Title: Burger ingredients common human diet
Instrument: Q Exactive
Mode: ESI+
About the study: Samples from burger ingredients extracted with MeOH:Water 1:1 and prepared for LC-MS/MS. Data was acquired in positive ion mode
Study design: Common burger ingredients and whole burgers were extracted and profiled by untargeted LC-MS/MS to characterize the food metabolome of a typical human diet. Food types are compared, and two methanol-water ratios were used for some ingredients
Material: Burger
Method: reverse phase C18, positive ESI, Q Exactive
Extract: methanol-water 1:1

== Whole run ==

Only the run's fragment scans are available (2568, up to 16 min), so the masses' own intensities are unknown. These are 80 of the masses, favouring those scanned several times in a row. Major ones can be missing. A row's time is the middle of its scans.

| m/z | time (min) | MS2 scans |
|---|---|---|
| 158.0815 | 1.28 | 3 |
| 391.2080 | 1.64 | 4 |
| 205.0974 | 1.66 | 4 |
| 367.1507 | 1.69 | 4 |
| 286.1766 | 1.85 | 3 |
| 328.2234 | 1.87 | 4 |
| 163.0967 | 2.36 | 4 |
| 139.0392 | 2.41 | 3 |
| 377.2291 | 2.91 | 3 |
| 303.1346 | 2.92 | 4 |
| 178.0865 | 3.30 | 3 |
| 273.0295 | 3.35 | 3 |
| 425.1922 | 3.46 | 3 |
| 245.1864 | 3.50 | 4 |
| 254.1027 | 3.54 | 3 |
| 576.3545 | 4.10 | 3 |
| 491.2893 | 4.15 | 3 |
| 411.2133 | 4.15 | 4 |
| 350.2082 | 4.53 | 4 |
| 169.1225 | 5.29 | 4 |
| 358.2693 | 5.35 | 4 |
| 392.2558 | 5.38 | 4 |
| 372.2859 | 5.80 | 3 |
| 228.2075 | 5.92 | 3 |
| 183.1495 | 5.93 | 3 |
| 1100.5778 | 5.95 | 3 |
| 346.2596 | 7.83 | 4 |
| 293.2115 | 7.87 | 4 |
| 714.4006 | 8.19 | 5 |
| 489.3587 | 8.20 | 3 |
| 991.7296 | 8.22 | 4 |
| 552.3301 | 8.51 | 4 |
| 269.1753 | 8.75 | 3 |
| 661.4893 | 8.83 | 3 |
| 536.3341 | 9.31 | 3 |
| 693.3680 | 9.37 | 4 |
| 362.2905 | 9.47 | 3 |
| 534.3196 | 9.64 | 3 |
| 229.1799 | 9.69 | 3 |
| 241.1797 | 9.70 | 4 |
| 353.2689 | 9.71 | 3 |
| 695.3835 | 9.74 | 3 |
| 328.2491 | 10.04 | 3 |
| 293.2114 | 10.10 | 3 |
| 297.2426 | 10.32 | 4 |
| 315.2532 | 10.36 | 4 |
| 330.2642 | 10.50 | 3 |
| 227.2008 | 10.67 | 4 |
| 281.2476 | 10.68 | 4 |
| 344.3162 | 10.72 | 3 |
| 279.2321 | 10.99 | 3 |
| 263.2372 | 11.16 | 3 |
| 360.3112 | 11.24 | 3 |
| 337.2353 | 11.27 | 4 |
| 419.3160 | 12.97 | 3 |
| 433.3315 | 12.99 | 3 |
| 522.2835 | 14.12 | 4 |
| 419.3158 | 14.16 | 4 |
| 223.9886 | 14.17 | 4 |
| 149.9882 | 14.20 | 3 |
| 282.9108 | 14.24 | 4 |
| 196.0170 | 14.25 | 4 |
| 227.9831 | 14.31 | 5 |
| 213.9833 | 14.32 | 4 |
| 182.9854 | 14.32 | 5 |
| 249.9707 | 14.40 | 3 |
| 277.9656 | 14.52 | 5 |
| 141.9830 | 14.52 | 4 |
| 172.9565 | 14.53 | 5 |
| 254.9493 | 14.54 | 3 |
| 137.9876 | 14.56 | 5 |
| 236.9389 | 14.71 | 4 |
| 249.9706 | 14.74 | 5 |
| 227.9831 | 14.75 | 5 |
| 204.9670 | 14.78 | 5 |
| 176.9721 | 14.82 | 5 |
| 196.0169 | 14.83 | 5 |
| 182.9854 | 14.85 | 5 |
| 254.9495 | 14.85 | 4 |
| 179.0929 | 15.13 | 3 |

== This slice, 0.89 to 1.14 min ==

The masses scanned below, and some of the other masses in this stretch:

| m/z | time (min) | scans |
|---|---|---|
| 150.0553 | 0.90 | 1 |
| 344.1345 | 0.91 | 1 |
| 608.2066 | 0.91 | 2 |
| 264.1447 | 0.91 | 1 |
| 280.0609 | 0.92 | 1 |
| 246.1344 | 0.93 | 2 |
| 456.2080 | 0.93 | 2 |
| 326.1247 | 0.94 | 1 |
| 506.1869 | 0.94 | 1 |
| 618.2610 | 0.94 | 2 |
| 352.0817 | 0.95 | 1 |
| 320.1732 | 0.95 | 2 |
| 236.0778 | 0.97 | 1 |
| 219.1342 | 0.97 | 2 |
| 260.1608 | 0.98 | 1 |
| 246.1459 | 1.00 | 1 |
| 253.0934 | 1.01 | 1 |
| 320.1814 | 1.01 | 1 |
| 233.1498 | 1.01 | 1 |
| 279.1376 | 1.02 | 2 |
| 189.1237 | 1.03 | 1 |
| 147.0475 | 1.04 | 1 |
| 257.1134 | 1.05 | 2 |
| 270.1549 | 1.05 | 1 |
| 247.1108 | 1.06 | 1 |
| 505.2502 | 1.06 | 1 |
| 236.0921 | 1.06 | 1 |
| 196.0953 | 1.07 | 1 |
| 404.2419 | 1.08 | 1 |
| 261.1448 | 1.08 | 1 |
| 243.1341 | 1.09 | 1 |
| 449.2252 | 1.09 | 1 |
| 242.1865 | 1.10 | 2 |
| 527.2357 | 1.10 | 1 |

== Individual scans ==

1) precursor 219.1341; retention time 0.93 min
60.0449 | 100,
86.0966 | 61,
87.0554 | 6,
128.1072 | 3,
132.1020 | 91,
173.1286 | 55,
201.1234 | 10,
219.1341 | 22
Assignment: Serylleucine, C9H18N2O4, [M+H]+, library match (level 2). SMILES CC(C)CC(NC(=O)C(N)CO)C(=O)O Isomers are not excluded.
Peak assignments:
  219.1341 C9H19N2O4+ precursor
  201.1234 C9H17N2O3+ loss of H2O
  173.1286 C8H17N2O2+ loss of CH2O2
  132.1020 C6H14NO2+ loss of C3H5NO2
  128.1072 C7H14NO+ loss of C2H5NO3
  87.0554 C3H7N2O+
  86.0966 C5H12N+
  60.0449 C2H6NO+

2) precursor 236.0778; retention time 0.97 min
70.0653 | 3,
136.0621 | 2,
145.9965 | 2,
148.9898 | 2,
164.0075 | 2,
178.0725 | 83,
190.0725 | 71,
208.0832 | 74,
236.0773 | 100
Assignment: The ion is C9H10N5O3+. (p = 0.98).
Peak assignments:
  236.0773 C9H10N5O3+ precursor
  208.0832 C8H10N5O2+ loss of CO
  190.0725 C8H8N5O+ loss of CH2O2
  178.0725 C7H8N5O+ loss of C2H2O2

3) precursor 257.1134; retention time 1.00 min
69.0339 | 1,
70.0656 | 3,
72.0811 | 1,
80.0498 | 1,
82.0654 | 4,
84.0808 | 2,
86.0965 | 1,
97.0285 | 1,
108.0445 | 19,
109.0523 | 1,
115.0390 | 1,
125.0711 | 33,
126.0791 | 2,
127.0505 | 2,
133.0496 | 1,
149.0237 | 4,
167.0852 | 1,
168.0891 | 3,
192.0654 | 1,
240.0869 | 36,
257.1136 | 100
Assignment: [M+H]+ of C11H16N2O5; best candidate, uncertain: 1-(beta-Ribofuranosyl)-1,4-dihydronicotinamide, NC(=O)C1=CN(C2OC(CO)C(O)C2O)C=CC1. (p = 0.58).
Peak assignments:
  257.1136 C11H17N2O5+ precursor
  240.0869 C11H14NO5+ loss of NH3
  149.0237 C8H5O3+
  127.0505 C5H7N2O2+
  125.0711 C6H9N2O+
  108.0445 C6H6NO+
  86.0965 C5H12N+
  84.0808 C5H10N+
  82.0654 C5H8N+
  70.0656 C4H8N+
Candidates for C11H16N2O5 [M+H]+, with the chance of each:
  1-(beta-Ribofuranosyl)-1,4-dihydronicotinamide, NC(=O)C1=CN(C2OC(CO)C(O)C2O)C=CC1: 58%
  NC(=O)C1=CN(C2(O)COC(CO)C2O)C=CC1: 3%
  something else: 39%

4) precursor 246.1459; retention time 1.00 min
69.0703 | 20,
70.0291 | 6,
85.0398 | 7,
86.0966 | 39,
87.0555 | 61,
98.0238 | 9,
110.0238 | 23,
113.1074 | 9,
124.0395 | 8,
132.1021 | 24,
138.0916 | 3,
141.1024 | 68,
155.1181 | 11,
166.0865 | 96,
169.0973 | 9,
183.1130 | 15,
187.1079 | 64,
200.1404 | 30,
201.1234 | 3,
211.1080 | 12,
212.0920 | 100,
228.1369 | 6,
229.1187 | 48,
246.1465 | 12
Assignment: Likely formula C10H19N3O4 ([M+H]+, ion C10H20N3O4+). (p = 1.00).
Peak assignments:
  246.1465 C10H20N3O4+ precursor
  229.1187 C10H17N2O4+ loss of NH3
  211.1080 C10H15N2O3+ loss of H2O + NH3
  200.1404 C9H18N3O2+ loss of CH2O2
  187.1079 C8H15N2O3+ loss of C2H5NO
  183.1130 C9H15N2O2+ loss of CH5NO2
  169.0973 C8H13N2O2+ loss of C2H7NO2
  166.0865 C9H12NO2+
  155.1181 C8H15N2O+ loss of C2H5NO3
  141.1024 C7H13N2O+
  132.1021 C6H14NO2+
  124.0395 C6H6NO2+
  113.1074 C6H13N2+
  110.0238 C5H4NO2+
  98.0238 C4H4NO2+
  87.0555 C3H7N2O+
  86.0966 C5H12N+
  85.0398 C3H5N2O+
  70.0291 C3H4NO+
  69.0703 C5H9+
Candidates for C10H19N3O4 [M+H]+, with the chance of each:
  Asparaginyl-Isoleucine, CCC(C)C(NC(=O)C(N)CC(N)=O)C(=O)O: 18%
  Asn-Leu, CC(C)CC(NC(=O)C(N)CC(N)=O)C(=O)O: 4%
  something else: 78%

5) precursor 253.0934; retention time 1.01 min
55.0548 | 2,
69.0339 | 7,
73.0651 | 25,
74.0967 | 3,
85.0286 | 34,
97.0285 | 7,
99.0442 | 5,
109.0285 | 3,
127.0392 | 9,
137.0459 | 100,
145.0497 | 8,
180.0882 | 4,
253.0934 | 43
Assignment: [M+H]+ of C10H12N4O4; a weak lead is Deoxyinosine, O=c1[nH]cnc2c1ncn2C1CC(O)C(CO)O1 or something close to it. (p = 0.64).
Peak assignments:
  253.0934 C10H13N4O4+ precursor
  145.0497 C6H9O4+
  137.0459 C5H5N4O+
  127.0392 C6H7O3+
  99.0442 C5H7O2+
  97.0285 C5H5O2+
  85.0286 C4H5O2+
  73.0651 C4H9O+
  69.0339 C4H5O+
Candidates for C10H12N4O4 [M+H]+, with the chance of each:
  Deoxyinosine, O=c1[nH]cnc2c1ncn2C1CC(O)C(CO)O1: 36%
  something else: 64%

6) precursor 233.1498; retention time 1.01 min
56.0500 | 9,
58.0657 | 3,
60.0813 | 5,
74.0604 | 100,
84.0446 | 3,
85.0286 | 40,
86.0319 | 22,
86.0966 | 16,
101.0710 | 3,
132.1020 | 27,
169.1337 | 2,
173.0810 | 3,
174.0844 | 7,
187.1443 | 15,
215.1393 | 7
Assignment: Likely formula C10H20N2O4 ([M+H]+, ion C10H21N2O4+). (p = 0.96).
Peak assignments:
  215.1393 C10H19N2O3+ loss of H2O
  187.1443 C9H19N2O2+ loss of CH2O2
  132.1020 C6H14NO2+
  86.0966 C5H12N+
  85.0286 C4H5O2+
  74.0604 C3H8NO+
  60.0813 C3H10N+
  56.0500 C3H6N+

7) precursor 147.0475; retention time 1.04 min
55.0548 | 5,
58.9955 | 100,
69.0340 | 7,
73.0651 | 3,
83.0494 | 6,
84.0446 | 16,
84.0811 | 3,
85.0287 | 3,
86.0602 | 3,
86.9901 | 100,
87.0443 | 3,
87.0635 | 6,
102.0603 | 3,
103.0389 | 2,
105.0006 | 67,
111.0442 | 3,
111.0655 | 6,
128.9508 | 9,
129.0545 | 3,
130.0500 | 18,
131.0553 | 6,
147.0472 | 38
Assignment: Likely formula C6H10O2S ([M+H]+, ion C6H11O2S+). (p = 0.88).
Peak assignments:
  147.0472 C6H11O2S+ precursor
  105.0006 C3H5O2S+ loss of C3H6
  86.9901 C3H3OS+ loss of C3H8O
  83.0494 C5H7O+ loss of CH4OS
  69.0340 C4H5O+ loss of C2H6OS
  58.9955 C2H3S+ loss of C4H8O2
  55.0548 C4H7+ loss of C2H4O2S
Candidates for C6H10O2S [M+H]+, with the chance of each:
  3-propan-2-ylsulfanylprop-2-enoic acid, CC(C)SC=CC(=O)O: 17%
  3-propylsulfanylprop-2-enoic acid, CCCSC=CC(=O)O: 6%
  something else: 77%

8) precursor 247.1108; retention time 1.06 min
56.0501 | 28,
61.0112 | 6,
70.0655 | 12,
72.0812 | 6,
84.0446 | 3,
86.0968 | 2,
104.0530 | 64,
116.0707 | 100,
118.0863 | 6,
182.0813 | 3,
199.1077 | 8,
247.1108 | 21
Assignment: [M+H]+ of C10H18N2O3S; probably Methionylproline, CSCCC(N)C(=O)N1CCCC1C(=O)O or a near isomer. (p = 0.75).
Peak assignments:
  247.1108 C10H19N2O3S+ precursor
  199.1077 C9H15N2O3+ loss of CH4S
  118.0863 C5H12NO2+
  116.0707 C5H10NO2+
  104.0530 C4H10NS+
  72.0812 C4H10N+
  70.0655 C4H8N+
  61.0112 C2H5S+
  56.0501 C3H6N+

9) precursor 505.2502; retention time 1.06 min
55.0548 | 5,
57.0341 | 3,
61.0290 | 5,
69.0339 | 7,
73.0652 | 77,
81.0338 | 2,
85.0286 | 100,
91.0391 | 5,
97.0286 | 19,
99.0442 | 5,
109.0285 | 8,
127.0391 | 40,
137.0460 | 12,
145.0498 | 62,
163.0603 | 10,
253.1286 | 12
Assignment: Fragments with one fitting formula: 163.0603 C6H11O5+, 145.0498 C6H9O4+, 137.0460 C5H5N4O+, 127.0391 C6H7O3+, 109.0285 C6H5O2+, 97.0286 C5H5O2+, 91.0391 C3H7O3+, 85.0286 C4H5O2+, 73.0652 C4H9O+, 69.0339 C4H5O+, 61.0290 C2H5O2+, 55.0548 C4H7+. No confident formula. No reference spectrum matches.

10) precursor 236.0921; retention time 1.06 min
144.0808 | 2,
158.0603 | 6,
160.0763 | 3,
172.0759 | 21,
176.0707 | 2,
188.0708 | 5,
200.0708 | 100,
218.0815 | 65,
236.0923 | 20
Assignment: The ion is C12H14NO4+. (p = 1.00).
Peak assignments:
  236.0923 C12H14NO4+ precursor
  218.0815 C12H12NO3+ loss of H2O
  200.0708 C12H10NO2+ loss of 2 H2O
  188.0708 C11H10NO2+ loss of CH4O2
  172.0759 C11H10NO+ loss of CH2O2 + H2O
  158.0603 C10H8NO+ loss of C2H6O3

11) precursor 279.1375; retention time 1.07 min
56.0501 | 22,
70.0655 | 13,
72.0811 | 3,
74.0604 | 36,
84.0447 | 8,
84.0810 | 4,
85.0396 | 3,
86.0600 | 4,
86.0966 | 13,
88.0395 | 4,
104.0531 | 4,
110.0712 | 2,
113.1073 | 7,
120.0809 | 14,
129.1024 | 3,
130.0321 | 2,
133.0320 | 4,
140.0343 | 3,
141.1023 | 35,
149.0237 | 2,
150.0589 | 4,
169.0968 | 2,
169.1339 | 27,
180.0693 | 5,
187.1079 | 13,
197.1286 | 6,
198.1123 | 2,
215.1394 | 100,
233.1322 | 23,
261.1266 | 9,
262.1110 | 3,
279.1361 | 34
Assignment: Likely formula C11H22N2O4S ([M+H]+, ion C11H23N2O4S+). (p = 0.97). Class: Carboxylic acids and derivatives.
Peak assignments:
  279.1361 C11H23N2O4S+ precursor
  261.1266 C11H21N2O3S+ loss of H2O
  233.1322 C10H21N2O2S+ loss of CH2O2
  215.1394 C10H19N2O3+ loss of CH4OS
  197.1286 C10H17N2O2+
  187.1079 C8H15N2O3+ loss of C3H8OS
  180.0693 C6H14NO3S+ loss of C5H9NO
  169.1339 C9H17N2O+
  141.1023 C7H13N2O+
  120.0809 C8H10N+
  113.1073 C6H13N2+
  88.0395 C3H6NO2+
  86.0966 C5H12N+
  84.0447 C4H6NO+
  74.0604 C3H8NO+
  70.0655 C4H8N+
  56.0501 C3H6N+
Candidates for C11H22N2O4S [M+H]+, with the chance of each:
  CC(C)CC(NC(=O)C(N)CCS(C)=O)C(=O)O (in silico): 9%
  CCC(C)C(NC(=O)C(N)CCS(C)=O)C(=O)O (in silico): 7%
  something else: 84%

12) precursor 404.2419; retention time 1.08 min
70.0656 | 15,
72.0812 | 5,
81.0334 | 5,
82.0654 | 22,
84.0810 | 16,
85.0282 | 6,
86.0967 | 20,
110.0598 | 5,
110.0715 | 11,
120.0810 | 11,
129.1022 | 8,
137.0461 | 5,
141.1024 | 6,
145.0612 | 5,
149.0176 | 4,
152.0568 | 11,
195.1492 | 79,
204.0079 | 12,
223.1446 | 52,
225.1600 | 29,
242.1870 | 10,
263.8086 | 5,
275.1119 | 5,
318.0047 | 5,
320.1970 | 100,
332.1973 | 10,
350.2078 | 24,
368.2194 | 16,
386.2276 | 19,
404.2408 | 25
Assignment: Likely formula C18H33N3O7 ([M+H]+, ion C18H34N3O7+). (p = 0.86). Class: Carboxylic acids and derivatives.
Peak assignments:
  404.2408 C18H34N3O7+ precursor
  386.2276 C18H32N3O6+ loss of H2O
  368.2194 C18H30N3O5+ loss of 2 H2O
  350.2078 C18H28N3O4+ loss of 3 H2O
  332.1973 C18H26N3O3+
  320.1970 C17H26N3O3+
  275.1119 C12H19O7+
  242.1870 C12H24N3O2+
  225.1600 C12H21N2O2+
  223.1446 C12H19N2O2+
  195.1492 C11H19N2O+
  145.0612 C5H9N2O3+
  141.1024 C7H13N2O+
  129.1022 C6H13N2O+
  120.0810 C8H10N+
  110.0715 C5H8N3+
  110.0598 C6H8NO+
  86.0967 C5H12N+
  85.0282 C4H5O2+
  84.0810 C5H10N+
  82.0654 C5H8N+
  81.0334 C5H5O+
  72.0812 C4H10N+
  70.0656 C4H8N+

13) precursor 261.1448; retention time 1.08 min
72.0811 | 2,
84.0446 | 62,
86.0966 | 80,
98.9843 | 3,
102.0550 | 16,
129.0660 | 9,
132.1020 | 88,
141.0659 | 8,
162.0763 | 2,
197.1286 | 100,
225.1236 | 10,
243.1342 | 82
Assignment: Likely formula C11H20N2O5 ([M+H]+, ion C11H21N2O5+). (p = 0.98).
Peak assignments:
  243.1342 C11H19N2O4+ loss of H2O
  225.1236 C11H17N2O3+ loss of 2 H2O
  197.1286 C10H17N2O2+ loss of CH2O2 + H2O
  141.0659 C6H9N2O2+
  132.1020 C6H14NO2+
  129.0660 C5H9N2O2+
  102.0550 C4H8NO2+
  86.0966 C5H12N+
  84.0446 C4H6NO+
Candidates for C11H20N2O5 [M+H]+, with the chance of each:
  Glu-Leu, CC(C)CC(NC(=O)C(N)CCC(=O)O)C(=O)O: 50%
  glutamylisoleucine, CCC(C)C(NC(=O)C(N)CCC(=O)O)C(=O)O: 4%
  something else: 46%

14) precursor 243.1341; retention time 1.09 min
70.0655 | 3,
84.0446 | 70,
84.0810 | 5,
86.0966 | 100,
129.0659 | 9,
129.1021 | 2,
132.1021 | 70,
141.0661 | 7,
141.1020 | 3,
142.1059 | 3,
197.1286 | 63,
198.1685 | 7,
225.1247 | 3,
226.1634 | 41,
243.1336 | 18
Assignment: Appears at about the same time as scan 13, and the two masses fit one molecule, C11H20N2O5, as [M+H]+ there and [M+H-H2O]+ here. The ion is then C11H19N2O4+.
Peak assignments:
  243.1336 C11H19N2O4+ precursor
  197.1286 C10H17N2O2+ loss of CH2O2
  141.0661 C6H9N2O2+
  132.1021 C6H14NO2+
  129.0659 C5H9N2O2+
  86.0966 C5H12N+
  84.0810 C5H10N+
  84.0446 C4H6NO+

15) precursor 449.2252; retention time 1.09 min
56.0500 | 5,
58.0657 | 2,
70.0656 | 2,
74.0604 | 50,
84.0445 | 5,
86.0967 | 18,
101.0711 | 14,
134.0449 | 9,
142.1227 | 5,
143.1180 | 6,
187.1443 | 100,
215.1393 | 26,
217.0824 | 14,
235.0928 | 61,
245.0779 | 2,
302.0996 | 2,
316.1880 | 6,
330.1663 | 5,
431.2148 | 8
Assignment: Likely formula C18H32N4O9 ([M+H]+, ion C18H33N4O9+). (p = 1.00).
Peak assignments:
  431.2148 C18H31N4O8+ loss of H2O
  330.1663 C14H24N3O6+
  316.1880 C14H26N3O5+
  235.0928 C8H15N2O6+
  217.0824 C8H13N2O5+
  215.1393 C10H19N2O3+
  187.1443 C9H19N2O2+
  143.1180 C7H15N2O+
  142.1227 C8H16NO+
  134.0449 C4H8NO4+
  101.0711 C4H9N2O+
  86.0967 C5H12N+
  84.0445 C4H6NO+
  74.0604 C3H8NO+
  56.0500 C3H6N+
Candidates for C18H32N4O9 [M+H]+, with the chance of each:
  CC(C)CC(NC(=O)C(N)C(C)O)C(=O)NC(C(=O)NC(CC(=O)O)C(=O)O)C(C)O (in silico): 11%
  CCC(C)C(NC(=O)C(N)C(C)O)C(=O)NC(C(=O)NC(CC(=O)O)C(=O)O)C(C)O (in silico): 7%
  something else: 82%

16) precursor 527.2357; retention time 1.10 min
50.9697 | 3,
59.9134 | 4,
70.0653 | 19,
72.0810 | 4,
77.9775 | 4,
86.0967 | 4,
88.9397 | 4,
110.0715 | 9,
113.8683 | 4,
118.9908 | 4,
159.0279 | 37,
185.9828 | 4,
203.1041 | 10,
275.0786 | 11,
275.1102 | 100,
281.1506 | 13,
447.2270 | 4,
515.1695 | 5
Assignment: Fragments with one fitting formula: 110.0715 C5H8N3+, 70.0653 C4H8N+. No confident formula. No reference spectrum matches.

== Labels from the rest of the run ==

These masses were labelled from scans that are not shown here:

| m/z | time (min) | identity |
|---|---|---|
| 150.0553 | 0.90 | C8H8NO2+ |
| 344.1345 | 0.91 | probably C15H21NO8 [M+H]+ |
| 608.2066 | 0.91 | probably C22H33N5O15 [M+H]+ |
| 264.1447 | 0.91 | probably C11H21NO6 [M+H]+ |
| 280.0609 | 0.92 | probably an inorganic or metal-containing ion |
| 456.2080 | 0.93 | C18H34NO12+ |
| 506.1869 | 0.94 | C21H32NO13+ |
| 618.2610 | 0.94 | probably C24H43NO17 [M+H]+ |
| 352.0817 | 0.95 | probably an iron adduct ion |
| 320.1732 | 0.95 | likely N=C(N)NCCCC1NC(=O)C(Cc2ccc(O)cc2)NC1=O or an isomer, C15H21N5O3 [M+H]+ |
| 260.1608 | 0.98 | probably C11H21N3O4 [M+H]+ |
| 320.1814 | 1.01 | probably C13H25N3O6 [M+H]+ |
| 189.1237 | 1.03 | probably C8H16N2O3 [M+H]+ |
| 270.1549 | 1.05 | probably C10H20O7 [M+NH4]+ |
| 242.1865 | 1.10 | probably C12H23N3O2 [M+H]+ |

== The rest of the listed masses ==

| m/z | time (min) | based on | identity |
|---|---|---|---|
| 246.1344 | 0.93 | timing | probably [M+H-H2O]+ of the molecule that gives 264.1447 (C11H21NO6) |
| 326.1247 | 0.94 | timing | probably [M+H-H2O]+ of the molecule that gives 344.1345 (C15H21NO8) |
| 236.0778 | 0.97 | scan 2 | C9H10N5O3+ |
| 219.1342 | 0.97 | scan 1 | putatively Serylleucine or an isomer, C9H18N2O4 [M+H]+ |
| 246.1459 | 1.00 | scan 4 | probably C10H19N3O4 [M+H]+ |
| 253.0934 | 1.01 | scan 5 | tentatively Deoxyinosine or an isomer, C10H12N4O4 [M+H]+ |
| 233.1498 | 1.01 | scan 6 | probably C10H20N2O4 [M+H]+ |
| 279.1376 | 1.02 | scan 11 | probably C11H22N2O4S [M+H]+ |
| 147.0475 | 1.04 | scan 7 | probably C6H10O2S [M+H]+ |
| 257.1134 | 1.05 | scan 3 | tentatively 1-(beta-Ribofuranosyl)-1,4-dihydronicotinamide, C11H16N2O5 [M+H]+ |
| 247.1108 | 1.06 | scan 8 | likely Methionylproline or an isomer, C10H18N2O3S [M+H]+ |
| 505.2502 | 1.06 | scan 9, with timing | probably [2M+H]+ of the molecule that gives 270.1549 (C10H20O7) |
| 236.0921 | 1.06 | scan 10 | C12H14NO4+ |
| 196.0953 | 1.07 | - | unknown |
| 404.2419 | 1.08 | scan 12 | probably C18H33N3O7 [M+H]+ |
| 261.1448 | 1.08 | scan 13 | probably C11H20N2O5 [M+H]+ |
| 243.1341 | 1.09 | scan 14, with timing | probably [M+H-H2O]+ of the molecule that gives 261.1448 (C11H20N2O5) |
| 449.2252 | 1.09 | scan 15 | probably C18H32N4O9 [M+H]+ |
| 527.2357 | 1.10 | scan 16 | unknown |

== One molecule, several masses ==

- At 0.91 min, 2 masses probably come from one molecule, C15H21NO8: 344.1345 [M+H]+ and 326.1247 [M+H-H2O]+.
- At 0.91 min, 2 masses probably come from one molecule, C11H21NO6: 264.1447 [M+H]+ and 246.1344 [M+H-H2O]+.
- At 1.05 min, 2 masses probably come from one molecule, C10H20O7: 270.1549 [M+NH4]+ and 505.2502 [2M+H]+.
- At 1.08 min, 2 masses probably come from one molecule, C11H20N2O5: 261.1448 [M+H]+ and 243.1341 [M+H-H2O]+.